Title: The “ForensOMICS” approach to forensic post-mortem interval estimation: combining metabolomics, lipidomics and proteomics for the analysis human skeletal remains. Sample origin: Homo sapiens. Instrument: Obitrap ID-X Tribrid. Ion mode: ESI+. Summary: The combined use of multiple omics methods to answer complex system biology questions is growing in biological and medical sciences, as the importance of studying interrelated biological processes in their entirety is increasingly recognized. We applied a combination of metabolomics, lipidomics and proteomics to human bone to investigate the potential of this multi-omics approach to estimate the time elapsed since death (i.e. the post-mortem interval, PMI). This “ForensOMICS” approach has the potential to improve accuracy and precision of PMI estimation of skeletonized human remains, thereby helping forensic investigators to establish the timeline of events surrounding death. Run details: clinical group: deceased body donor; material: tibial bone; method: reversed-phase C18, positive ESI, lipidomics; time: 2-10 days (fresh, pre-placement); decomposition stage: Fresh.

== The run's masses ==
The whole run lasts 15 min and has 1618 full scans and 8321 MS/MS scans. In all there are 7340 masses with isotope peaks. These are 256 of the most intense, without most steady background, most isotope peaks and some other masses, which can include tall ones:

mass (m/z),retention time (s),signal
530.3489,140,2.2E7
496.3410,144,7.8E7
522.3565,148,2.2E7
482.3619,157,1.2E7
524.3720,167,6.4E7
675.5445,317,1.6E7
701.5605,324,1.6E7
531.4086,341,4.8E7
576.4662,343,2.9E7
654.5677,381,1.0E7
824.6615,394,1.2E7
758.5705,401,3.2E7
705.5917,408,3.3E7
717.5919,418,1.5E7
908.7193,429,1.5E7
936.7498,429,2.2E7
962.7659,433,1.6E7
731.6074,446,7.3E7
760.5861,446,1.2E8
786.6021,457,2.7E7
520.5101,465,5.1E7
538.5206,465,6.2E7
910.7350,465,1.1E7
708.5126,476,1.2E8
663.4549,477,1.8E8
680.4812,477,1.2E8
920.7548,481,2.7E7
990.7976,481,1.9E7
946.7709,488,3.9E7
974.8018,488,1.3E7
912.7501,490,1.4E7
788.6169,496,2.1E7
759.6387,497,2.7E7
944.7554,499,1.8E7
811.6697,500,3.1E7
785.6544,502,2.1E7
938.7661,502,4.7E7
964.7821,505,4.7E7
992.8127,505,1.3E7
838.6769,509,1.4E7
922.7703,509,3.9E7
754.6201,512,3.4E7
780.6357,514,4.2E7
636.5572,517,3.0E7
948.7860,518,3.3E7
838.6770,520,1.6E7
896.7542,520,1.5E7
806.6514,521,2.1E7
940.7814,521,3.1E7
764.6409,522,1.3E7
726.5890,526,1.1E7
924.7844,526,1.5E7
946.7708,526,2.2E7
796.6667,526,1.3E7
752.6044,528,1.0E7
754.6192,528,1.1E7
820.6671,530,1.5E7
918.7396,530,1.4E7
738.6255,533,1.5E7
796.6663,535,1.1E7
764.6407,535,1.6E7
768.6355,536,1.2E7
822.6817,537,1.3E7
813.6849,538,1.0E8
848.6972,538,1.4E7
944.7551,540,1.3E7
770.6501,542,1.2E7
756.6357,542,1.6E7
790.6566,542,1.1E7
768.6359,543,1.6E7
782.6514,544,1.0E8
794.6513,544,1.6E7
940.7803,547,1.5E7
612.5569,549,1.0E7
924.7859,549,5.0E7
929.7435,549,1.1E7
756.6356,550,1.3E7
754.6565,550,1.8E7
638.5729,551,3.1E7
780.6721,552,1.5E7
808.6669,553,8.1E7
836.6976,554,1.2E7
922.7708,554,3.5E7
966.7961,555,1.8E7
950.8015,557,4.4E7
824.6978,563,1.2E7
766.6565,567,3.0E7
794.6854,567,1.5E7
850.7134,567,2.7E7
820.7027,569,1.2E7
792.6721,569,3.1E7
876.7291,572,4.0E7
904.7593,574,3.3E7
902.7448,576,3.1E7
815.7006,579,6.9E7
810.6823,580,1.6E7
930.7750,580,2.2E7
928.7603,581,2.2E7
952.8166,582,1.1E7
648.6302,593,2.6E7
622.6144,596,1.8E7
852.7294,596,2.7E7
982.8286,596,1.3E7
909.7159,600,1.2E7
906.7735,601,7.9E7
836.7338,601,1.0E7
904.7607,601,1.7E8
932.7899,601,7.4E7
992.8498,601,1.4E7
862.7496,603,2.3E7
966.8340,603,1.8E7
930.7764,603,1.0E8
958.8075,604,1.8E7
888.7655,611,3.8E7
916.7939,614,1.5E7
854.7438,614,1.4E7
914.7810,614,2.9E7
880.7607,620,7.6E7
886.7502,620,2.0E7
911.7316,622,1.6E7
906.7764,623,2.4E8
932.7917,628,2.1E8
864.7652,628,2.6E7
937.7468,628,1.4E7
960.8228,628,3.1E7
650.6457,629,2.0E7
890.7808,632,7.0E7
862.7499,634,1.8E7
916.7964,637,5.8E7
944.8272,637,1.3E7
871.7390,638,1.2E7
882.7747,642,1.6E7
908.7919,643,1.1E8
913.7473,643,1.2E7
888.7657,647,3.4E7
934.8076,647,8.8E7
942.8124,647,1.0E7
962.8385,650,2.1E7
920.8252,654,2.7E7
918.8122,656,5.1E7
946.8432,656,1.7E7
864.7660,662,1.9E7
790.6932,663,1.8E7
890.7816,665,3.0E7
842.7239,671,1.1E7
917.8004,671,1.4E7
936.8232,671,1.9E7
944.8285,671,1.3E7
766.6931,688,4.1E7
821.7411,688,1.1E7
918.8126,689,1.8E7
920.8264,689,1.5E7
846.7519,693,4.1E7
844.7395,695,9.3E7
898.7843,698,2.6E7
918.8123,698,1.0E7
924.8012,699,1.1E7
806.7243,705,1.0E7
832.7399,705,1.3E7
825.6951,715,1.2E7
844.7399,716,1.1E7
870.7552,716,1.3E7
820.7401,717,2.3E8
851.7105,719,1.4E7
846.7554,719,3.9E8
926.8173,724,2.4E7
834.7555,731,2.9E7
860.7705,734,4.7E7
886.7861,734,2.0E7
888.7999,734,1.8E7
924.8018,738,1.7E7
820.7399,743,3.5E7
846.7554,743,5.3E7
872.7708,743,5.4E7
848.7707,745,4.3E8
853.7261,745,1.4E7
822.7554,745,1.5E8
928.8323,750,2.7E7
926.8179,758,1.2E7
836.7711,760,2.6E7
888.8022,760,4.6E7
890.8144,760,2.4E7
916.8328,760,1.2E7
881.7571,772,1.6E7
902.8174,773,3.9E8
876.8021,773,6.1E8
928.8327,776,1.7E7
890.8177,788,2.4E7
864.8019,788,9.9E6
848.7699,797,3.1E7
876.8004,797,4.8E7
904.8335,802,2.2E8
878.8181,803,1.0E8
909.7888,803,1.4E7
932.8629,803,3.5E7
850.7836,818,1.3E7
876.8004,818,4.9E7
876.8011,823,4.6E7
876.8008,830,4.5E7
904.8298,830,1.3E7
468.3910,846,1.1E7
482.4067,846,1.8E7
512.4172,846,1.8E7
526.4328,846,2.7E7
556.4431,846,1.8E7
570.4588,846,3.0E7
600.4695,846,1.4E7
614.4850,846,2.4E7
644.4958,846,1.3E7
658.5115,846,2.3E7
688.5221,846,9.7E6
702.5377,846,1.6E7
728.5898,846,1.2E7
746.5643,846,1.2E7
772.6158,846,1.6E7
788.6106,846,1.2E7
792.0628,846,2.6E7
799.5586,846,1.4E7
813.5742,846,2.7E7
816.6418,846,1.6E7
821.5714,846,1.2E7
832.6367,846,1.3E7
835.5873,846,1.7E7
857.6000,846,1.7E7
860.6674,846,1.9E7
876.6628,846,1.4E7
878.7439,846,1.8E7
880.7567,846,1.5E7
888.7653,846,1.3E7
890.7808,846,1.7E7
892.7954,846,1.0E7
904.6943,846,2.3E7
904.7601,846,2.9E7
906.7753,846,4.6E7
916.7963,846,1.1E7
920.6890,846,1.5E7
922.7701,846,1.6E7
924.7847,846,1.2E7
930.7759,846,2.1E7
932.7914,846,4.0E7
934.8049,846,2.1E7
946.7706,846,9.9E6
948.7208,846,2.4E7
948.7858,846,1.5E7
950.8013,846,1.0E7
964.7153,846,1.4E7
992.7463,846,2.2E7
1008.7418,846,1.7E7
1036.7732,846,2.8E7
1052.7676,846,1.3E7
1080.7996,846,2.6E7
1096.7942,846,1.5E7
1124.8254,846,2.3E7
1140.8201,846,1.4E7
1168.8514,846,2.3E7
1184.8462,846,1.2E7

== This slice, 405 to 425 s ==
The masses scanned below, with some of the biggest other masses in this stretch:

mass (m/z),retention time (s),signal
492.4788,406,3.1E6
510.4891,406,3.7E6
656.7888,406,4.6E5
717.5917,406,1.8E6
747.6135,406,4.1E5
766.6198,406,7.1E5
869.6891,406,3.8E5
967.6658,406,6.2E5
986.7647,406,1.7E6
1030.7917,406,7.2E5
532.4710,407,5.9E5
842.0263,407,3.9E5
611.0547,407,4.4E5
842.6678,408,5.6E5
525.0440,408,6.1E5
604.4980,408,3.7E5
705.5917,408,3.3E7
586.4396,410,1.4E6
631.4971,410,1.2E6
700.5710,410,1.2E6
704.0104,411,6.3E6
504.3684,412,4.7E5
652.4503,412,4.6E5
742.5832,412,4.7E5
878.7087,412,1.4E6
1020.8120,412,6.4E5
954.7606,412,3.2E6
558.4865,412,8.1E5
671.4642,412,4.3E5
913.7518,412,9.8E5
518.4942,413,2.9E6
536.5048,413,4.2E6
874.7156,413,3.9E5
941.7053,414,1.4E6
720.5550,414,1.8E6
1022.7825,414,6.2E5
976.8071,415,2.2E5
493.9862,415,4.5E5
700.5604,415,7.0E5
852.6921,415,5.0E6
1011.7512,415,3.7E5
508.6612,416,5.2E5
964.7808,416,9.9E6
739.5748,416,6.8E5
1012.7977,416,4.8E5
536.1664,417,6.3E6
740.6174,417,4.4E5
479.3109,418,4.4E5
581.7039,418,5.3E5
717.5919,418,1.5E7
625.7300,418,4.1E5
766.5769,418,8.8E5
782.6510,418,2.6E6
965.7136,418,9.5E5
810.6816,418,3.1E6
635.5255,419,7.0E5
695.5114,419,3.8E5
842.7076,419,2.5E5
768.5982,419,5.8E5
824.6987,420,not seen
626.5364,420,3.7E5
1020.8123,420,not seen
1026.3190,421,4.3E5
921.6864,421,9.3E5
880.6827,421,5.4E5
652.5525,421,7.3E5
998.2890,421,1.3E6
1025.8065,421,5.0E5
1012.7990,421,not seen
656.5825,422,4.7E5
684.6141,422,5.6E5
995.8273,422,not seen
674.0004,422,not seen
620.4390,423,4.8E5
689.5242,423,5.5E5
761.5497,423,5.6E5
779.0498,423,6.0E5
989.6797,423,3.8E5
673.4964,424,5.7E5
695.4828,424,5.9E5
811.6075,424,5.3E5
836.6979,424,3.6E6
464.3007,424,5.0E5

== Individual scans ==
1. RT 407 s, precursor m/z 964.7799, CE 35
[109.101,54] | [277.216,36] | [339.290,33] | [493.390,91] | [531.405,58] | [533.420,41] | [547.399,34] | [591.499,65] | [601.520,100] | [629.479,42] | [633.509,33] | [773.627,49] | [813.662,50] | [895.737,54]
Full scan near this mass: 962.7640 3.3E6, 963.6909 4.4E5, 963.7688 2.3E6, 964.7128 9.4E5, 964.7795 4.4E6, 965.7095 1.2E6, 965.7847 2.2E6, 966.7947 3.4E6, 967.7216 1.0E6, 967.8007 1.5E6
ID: Low-mass fragments fit 109.101 C8H13+.

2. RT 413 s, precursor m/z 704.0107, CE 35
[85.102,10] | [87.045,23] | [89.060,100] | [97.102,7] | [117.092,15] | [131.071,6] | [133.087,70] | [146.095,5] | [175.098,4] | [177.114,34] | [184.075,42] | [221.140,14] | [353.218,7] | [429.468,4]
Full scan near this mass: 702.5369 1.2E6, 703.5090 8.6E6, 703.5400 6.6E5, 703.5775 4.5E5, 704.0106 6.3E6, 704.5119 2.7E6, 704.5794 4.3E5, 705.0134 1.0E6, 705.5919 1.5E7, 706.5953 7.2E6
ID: Low-mass fragments fit 97.102 C7H13+, 89.060 C4H9O2+, 87.045 C4H7O2+, 85.102 C6H13+. The spectrum may be mixed.

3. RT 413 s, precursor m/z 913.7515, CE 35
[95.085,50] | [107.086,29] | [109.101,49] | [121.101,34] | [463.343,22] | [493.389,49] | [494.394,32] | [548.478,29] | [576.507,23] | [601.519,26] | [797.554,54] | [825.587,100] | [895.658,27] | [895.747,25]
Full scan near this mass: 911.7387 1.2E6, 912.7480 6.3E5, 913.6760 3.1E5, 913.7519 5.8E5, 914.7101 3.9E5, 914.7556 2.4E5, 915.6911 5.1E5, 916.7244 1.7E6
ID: Low-mass fragments fit 109.101 C8H13+, 107.086 C8H11+, 95.085 C7H11+.

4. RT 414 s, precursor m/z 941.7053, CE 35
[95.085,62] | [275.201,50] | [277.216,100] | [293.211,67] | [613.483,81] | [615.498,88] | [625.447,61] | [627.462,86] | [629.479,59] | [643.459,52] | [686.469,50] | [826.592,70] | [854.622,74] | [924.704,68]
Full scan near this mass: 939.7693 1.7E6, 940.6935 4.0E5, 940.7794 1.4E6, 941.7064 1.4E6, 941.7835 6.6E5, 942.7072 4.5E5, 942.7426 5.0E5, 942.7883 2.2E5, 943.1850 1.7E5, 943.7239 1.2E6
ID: Low-mass fragments fit 95.085 C7H11+.

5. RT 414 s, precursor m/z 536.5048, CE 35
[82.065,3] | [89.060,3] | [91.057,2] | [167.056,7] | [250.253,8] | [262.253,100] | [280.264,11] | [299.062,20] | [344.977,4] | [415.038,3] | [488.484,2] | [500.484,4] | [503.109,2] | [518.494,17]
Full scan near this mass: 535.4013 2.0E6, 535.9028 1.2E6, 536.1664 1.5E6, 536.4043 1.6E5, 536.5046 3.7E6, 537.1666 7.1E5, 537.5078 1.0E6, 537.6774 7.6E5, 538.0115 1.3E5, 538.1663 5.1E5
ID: A weak lead: Cer 34:2;O2, C34H65NO3, [M+H]+.
Peak formulas, by exact mass: 250.253 = C17H32N+; 262.253 = C18H32N+; 280.264 = C18H34NO+; 518.494 = C34H64NO2+ (loss of H2O)

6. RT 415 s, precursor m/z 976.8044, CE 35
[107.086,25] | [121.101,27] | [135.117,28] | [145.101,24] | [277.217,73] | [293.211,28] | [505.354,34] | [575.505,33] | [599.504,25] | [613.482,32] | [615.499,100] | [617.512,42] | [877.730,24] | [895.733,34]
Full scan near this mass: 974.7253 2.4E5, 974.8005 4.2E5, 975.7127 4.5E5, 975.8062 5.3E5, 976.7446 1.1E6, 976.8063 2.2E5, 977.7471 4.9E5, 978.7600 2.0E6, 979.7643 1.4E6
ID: Low-mass fragments fit 145.101 C11H13+, 107.086 C8H11+. The spectrum may be mixed.

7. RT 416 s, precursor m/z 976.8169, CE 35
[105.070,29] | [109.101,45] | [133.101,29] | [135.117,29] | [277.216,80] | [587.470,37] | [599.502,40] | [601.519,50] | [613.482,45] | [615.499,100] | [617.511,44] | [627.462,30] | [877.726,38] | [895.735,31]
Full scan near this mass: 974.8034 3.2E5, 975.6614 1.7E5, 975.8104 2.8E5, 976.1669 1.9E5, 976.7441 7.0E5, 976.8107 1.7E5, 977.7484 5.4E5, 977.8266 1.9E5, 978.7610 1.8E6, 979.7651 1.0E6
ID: Low-mass fragments fit 109.101 C8H13+, 105.070 C8H9+. The spectrum may be mixed.

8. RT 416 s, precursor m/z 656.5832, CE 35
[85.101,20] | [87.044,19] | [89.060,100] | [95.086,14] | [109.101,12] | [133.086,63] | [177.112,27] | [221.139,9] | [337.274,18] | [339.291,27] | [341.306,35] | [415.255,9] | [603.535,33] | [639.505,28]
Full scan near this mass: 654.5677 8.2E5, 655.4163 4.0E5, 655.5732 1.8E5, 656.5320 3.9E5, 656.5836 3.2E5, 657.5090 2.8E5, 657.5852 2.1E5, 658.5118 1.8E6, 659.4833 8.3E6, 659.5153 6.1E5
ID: Likely formula C39H74O6 ([M+NH4]+, ion C39H78NO6+). The spectrum may be mixed.
Peak formulas, by exact mass: 85.101 = C6H13+; 87.044 = C4H7O2+; 95.086 = C7H11+; 109.101 = C8H13+; 337.274 = C21H37O3+; 339.291 = C21H39O3+; 341.306 = C21H41O3+; 603.535 = C39H71O4+ (loss of 2 H2O + NH3)

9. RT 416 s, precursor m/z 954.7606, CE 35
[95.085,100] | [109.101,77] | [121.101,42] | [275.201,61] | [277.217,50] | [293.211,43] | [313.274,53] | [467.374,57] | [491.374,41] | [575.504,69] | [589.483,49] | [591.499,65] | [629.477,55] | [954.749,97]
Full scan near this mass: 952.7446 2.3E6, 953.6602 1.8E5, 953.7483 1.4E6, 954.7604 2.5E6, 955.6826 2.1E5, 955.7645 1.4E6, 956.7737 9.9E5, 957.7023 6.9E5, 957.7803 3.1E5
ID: Low-mass fragments fit 109.101 C8H13+, 95.085 C7H11+.

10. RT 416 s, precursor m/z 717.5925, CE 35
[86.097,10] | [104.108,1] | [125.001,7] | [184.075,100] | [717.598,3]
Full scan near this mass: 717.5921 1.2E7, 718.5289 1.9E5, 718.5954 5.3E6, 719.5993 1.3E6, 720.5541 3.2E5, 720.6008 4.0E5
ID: A weak lead: SM 35:1;O2, C40H82N2O6P, [M]+.
Peak formulas, by exact mass: 86.097 = C5H12N+; 184.075 = C12H10NO+; 717.598 = C40H82N2O6P+ precursor

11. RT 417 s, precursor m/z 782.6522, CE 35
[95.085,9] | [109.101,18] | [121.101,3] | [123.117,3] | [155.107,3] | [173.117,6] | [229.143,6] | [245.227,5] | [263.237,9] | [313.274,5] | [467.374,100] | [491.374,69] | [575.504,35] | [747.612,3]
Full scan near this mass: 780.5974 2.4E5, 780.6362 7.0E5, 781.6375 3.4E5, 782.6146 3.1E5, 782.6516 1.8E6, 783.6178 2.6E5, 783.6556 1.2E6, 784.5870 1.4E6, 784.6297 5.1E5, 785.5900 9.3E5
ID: Best ion formula, uncertain: C46H88NO8+.
Peak formulas, by exact mass: 95.085 = C7H11+; 109.101 = C8H13+; 173.117 = C9H17O3+; 229.143 = C12H21O4+; 245.227 = C18H29+; 263.237 = C18H31O+; 313.274 = C19H37O3+; 467.374 = C28H51O5+; 575.504 = C37H67O4+

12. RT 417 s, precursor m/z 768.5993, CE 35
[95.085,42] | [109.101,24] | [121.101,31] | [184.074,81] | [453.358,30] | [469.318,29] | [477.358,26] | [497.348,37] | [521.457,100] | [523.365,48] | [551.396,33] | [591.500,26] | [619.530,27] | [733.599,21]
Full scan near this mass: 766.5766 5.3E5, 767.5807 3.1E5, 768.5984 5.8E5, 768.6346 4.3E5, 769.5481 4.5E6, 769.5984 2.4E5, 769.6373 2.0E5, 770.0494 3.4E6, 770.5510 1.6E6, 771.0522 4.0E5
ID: Low-mass fragments fit 109.101 C8H13+, 95.085 C7H11+.

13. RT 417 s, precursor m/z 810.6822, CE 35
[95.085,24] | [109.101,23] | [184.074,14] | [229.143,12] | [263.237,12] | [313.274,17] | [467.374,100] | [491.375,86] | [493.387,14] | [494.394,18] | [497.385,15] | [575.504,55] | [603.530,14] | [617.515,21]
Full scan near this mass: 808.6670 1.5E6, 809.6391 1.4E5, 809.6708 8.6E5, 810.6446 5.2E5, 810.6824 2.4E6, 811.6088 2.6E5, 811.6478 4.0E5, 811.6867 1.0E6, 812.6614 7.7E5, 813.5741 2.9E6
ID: Best ion formula, uncertain: C48H92NO8+.
Peak formulas, by exact mass: 95.085 = C7H11+; 109.101 = C8H13+; 229.143 = C12H21O4+; 263.237 = C18H31O+; 313.274 = C19H37O3+; 467.374 = C28H51O5+; 493.387 = C30H53O5+; 497.385 = C29H53O6+; 575.504 = C37H67O4+

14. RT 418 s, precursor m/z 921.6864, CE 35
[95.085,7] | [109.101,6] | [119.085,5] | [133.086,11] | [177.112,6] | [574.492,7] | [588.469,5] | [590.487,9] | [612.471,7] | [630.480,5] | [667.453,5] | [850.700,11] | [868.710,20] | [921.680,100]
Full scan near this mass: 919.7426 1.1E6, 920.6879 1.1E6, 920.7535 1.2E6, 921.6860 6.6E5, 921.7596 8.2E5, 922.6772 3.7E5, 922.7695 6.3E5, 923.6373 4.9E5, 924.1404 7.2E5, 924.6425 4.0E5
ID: Low-mass fragments fit 119.085 C9H11+, 109.101 C8H13+, 95.085 C7H11+. The spectrum may be mixed.

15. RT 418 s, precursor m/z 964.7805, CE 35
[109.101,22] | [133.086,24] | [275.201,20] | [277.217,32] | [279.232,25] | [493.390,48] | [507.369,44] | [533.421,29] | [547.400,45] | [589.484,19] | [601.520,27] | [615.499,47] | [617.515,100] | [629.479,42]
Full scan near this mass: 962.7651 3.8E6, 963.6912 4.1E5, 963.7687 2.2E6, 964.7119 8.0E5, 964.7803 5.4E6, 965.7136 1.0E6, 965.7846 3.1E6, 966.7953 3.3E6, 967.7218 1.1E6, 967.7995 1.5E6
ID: Low-mass fragments fit 109.101 C8H13+.

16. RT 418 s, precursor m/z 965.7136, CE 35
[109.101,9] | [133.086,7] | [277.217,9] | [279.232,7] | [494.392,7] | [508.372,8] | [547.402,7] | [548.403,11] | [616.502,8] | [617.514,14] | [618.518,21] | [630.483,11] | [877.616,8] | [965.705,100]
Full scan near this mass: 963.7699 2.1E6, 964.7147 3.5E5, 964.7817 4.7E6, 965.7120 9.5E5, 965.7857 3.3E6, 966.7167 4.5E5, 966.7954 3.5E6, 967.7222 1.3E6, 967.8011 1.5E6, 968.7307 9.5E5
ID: Low-mass fragments fit 109.101 C8H13+. The spectrum may be mixed.

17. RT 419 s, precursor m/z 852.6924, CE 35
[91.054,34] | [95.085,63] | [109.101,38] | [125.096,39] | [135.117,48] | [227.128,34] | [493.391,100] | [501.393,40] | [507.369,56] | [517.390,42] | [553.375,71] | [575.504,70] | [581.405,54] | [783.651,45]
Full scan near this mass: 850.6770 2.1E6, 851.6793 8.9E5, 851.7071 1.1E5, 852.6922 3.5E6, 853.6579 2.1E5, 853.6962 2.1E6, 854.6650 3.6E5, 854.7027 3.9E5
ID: Low-mass fragments fit 125.096 C8H13O+, 109.101 C8H13+, 95.085 C7H11+, 91.054 C7H7+.

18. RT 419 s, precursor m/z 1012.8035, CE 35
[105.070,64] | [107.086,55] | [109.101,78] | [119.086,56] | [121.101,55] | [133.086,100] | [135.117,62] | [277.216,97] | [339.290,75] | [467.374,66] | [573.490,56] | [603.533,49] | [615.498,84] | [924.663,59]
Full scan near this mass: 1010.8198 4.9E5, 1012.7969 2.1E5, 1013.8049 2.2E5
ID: Best ion formula, uncertain: C58H110NO12+. A better scan would help confirm this.
Peak formulas, by exact mass: 105.070 = C8H9+; 107.086 = C8H11+; 109.101 = C8H13+; 119.086 = C9H11+; 277.216 = C18H29O2+; 339.290 = C21H39O3+; 467.374 = C28H51O5+; 603.533 = C39H71O4+

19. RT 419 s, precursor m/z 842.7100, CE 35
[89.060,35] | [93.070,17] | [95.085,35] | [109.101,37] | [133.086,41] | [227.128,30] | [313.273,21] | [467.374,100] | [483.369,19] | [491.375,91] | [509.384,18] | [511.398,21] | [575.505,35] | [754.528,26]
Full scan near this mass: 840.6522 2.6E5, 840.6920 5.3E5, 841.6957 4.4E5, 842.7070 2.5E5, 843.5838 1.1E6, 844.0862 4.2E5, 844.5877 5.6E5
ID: Low-mass fragments fit 109.101 C8H13+, 95.085 C7H11+, 93.070 C7H9+, 89.060 C4H9O2+.

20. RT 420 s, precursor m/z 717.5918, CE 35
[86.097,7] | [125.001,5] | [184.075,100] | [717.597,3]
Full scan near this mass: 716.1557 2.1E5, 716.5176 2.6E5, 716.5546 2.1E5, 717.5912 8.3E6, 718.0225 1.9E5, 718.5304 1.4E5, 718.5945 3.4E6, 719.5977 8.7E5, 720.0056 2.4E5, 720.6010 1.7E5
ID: A weak lead: SM 35:1;O2, C40H82N2O6P, [M]+.
Peak formulas, by exact mass: 86.097 = C5H12N+; 125.001 = C2H6O4P+; 184.075 = C12H10NO+; 717.597 = C40H82N2O6P+ precursor

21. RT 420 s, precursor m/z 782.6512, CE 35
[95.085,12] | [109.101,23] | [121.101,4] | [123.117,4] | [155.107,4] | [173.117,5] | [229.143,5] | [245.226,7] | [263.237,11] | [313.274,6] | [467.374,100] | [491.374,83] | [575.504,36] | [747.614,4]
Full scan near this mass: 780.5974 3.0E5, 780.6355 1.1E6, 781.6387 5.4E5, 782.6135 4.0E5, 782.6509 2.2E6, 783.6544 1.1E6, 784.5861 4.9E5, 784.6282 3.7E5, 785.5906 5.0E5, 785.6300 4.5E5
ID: Best ion formula, uncertain: C46H88NO8+.
Peak formulas, by exact mass: 95.085 = C7H11+; 109.101 = C8H13+; 155.107 = C9H15O2+; 173.117 = C9H17O3+; 229.143 = C12H21O4+; 245.226 = C18H29+; 263.237 = C18H31O+; 313.274 = C19H37O3+; 467.374 = C28H51O5+; 575.504 = C37H67O4+

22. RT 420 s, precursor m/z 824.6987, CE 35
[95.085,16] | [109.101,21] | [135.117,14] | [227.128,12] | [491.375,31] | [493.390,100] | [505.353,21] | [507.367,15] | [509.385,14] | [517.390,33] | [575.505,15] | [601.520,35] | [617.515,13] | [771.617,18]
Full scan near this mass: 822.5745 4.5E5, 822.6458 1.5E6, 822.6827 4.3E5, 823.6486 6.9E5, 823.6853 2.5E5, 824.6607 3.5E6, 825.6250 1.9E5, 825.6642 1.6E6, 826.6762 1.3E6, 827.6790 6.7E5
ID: Best ion formula, uncertain: C49H94NO8+. The call may need more than this one scan.
Peak formulas, by exact mass: 95.085 = C7H11+; 109.101 = C8H13+; 227.128 = C12H19O4+; 493.390 = C30H53O5+; 509.385 = C30H53O6+; 575.505 = C37H67O4+

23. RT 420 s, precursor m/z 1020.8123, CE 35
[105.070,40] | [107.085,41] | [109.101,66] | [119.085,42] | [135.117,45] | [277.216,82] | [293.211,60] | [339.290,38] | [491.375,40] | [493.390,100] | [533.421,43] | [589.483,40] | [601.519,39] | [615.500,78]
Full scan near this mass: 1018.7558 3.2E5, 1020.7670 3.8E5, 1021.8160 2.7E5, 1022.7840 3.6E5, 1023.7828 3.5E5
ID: Low-mass fragments fit 119.085 C9H11+, 109.101 C8H13+, 107.085 C8H11+, 105.070 C8H9+.

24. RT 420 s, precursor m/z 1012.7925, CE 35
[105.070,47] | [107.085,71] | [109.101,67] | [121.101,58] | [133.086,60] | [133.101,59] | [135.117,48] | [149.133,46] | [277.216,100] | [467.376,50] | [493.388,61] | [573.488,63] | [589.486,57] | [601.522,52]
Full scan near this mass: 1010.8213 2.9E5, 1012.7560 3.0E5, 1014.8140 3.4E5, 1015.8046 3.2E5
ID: Low-mass fragments fit 149.133 C11H17+, 109.101 C8H13+, 107.085 C8H11+, 105.070 C8H9+.

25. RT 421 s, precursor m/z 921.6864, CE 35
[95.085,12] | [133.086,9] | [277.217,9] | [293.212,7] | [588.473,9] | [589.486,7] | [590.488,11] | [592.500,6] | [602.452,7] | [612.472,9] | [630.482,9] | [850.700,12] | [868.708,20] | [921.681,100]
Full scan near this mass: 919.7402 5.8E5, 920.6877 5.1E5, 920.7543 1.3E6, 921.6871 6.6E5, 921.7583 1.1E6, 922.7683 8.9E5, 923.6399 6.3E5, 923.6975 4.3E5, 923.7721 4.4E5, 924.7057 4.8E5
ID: Low-mass fragments fit 95.085 C7H11+. The spectrum may be mixed.

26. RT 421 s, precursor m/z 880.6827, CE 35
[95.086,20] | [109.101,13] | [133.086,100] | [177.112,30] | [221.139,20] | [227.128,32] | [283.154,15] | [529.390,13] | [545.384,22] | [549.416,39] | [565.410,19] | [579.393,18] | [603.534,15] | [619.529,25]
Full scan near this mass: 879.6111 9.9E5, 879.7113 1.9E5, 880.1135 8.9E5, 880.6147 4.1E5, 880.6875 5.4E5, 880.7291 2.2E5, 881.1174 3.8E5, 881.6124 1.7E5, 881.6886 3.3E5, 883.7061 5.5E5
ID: Low-mass fragments fit 109.101 C8H13+, 95.086 C7H11+. The spectrum may be mixed.

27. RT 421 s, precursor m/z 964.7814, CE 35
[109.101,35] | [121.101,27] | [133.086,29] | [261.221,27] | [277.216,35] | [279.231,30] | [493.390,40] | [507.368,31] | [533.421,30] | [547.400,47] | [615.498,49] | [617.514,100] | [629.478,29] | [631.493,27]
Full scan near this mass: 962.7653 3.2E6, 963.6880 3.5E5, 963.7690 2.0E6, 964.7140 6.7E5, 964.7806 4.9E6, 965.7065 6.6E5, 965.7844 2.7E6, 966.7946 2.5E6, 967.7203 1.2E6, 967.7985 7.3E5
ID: Low-mass fragments fit 109.101 C8H13+.

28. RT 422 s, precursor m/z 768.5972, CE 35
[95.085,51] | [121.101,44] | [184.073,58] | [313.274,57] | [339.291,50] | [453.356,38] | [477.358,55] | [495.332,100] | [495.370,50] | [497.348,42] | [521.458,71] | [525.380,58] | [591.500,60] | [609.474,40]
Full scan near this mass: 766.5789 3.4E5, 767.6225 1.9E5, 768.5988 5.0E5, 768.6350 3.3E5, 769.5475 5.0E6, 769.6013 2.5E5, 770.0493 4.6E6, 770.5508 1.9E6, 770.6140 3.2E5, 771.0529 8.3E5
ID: Low-mass fragments fit 95.085 C7H11+.

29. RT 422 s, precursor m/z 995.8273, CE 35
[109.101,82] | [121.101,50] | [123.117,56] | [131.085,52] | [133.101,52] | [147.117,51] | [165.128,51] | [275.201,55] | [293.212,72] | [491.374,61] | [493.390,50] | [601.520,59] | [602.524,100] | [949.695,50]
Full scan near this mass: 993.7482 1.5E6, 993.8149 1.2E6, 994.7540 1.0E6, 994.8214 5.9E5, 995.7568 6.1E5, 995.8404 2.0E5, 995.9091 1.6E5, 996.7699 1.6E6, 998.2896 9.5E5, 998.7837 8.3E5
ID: Low-mass fragments fit 165.128 C11H17O+, 147.117 C11H15+, 131.085 C10H11+, 123.117 C9H15+, 109.101 C8H13+.

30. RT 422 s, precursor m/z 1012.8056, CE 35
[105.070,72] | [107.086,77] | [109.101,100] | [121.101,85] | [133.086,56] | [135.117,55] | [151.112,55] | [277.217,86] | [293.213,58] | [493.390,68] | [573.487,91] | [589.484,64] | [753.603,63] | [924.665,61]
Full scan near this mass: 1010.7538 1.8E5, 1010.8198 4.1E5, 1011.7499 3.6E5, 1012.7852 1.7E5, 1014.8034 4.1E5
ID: Best ion formula, uncertain: C58H110NO12+. A better scan would help confirm this.
Peak formulas, by exact mass: 105.070 = C8H9+; 107.086 = C8H11+; 109.101 = C8H13+; 151.112 = C10H15O+; 277.217 = C18H29O2+; 293.213 = C21H27N+•; 493.390 = C30H53O5+; 573.487 = C37H65O4+; 589.484 = C37H65O5+

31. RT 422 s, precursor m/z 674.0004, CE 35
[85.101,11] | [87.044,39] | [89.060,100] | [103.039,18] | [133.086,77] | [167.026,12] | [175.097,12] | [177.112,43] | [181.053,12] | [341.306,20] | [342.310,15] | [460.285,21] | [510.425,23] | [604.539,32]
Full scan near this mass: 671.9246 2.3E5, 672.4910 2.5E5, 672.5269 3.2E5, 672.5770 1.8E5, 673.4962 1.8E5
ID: Low-mass fragments fit 103.039 C4H7O3+, 89.060 C4H9O2+, 87.044 C4H7O2+, 85.101 C6H13+.

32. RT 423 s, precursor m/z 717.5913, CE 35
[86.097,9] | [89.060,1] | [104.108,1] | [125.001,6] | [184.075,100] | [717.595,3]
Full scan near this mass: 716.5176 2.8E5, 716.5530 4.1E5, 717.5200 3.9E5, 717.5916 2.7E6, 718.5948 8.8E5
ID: A weak lead: SM 35:1;O2, C40H82N2O6P, [M]+.
Peak formulas, by exact mass: 86.097 = C5H12N+; 125.001 = C2H6O4P+; 184.075 = C12H10NO+; 717.595 = C40H82N2O6P+ precursor

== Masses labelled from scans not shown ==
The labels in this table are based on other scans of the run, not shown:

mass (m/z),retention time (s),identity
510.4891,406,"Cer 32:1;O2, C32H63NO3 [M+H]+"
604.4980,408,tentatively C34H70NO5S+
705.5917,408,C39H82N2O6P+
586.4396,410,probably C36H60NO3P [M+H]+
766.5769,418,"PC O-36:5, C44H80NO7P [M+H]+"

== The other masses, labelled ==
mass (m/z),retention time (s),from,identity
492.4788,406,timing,probably [M+H-H2O]+ of the molecule that gives 510.4891 (Cer 32:1;O2)
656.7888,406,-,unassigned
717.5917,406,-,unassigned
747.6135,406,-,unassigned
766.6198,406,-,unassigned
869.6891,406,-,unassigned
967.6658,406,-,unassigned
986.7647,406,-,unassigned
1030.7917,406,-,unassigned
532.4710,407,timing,probably [M+Na]+ of the molecule that gives 510.4891 (Cer 32:1;O2)
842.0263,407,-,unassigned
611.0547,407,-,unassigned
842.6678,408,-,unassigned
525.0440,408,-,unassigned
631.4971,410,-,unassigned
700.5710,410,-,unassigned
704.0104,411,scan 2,unassigned
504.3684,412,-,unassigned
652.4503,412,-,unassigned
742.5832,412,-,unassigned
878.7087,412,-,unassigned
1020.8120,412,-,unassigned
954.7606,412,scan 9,unassigned
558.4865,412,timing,probably [M+Na]+ of the molecule that gives 536.5048 (tentatively Cer 34:2;O2)
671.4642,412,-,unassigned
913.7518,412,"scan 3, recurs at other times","unassigned (perhaps background, or a peak's tail)"
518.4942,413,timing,probably [M+H-H2O]+ of the molecule that gives 536.5048 (tentatively Cer 34:2;O2)
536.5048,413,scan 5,"tentatively Cer 34:2;O2, C34H65NO3 [M+H]+"
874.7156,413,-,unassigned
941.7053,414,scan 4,unassigned
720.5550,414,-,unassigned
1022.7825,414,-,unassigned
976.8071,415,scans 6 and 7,unassigned
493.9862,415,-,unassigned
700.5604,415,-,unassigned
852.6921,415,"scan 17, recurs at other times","unassigned (perhaps background, or a peak's tail)"
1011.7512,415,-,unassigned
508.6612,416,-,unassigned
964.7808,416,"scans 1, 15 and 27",unassigned
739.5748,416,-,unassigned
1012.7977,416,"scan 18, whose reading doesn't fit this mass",unassigned
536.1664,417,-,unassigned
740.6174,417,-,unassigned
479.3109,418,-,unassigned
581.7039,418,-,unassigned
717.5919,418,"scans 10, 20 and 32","tentatively SM 35:1;O2, C40H82N2O6P [M]+"
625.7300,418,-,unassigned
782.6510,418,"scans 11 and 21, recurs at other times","tentatively C46H88NO8+ (perhaps background, or a peak's tail)"
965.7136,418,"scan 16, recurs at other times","unassigned (perhaps background, or a peak's tail)"
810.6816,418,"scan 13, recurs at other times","tentatively C48H92NO8+ (perhaps background, or a peak's tail)"
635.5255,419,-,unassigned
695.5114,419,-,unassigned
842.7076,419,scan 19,unassigned
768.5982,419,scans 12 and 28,unassigned
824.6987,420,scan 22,"tentatively C49H94NO8+ (not in the survey scan, so doubtful)"
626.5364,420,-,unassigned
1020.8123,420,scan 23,unassigned
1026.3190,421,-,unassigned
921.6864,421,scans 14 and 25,unassigned
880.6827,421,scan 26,unassigned
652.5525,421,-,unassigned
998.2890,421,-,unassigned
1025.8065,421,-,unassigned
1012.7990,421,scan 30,"tentatively C58H110NO12+ (not in the survey scan, so doubtful)"
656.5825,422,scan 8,probably C39H74O6 [M+NH4]+ (the spectrum may be mixed)
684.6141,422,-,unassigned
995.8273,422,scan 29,unassigned
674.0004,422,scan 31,unassigned
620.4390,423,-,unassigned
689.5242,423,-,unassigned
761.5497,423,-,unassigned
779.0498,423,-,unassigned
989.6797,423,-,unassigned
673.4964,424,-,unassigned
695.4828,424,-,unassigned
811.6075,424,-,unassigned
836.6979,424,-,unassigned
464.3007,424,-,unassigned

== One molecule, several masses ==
- At 406 s, 3 masses probably come from one molecule, Cer 32:1;O2 (C32H63NO3): 510.4891 [M+H]+, 532.4710 [M+Na]+ and 492.4788 [M+H-H2O]+.
- At 413 s, 3 masses probably come from one molecule, tentatively Cer 34:2;O2 (C34H65NO3): 536.5048 [M+H]+, 558.4865 [M+Na]+ and 518.4942 [M+H-H2O]+.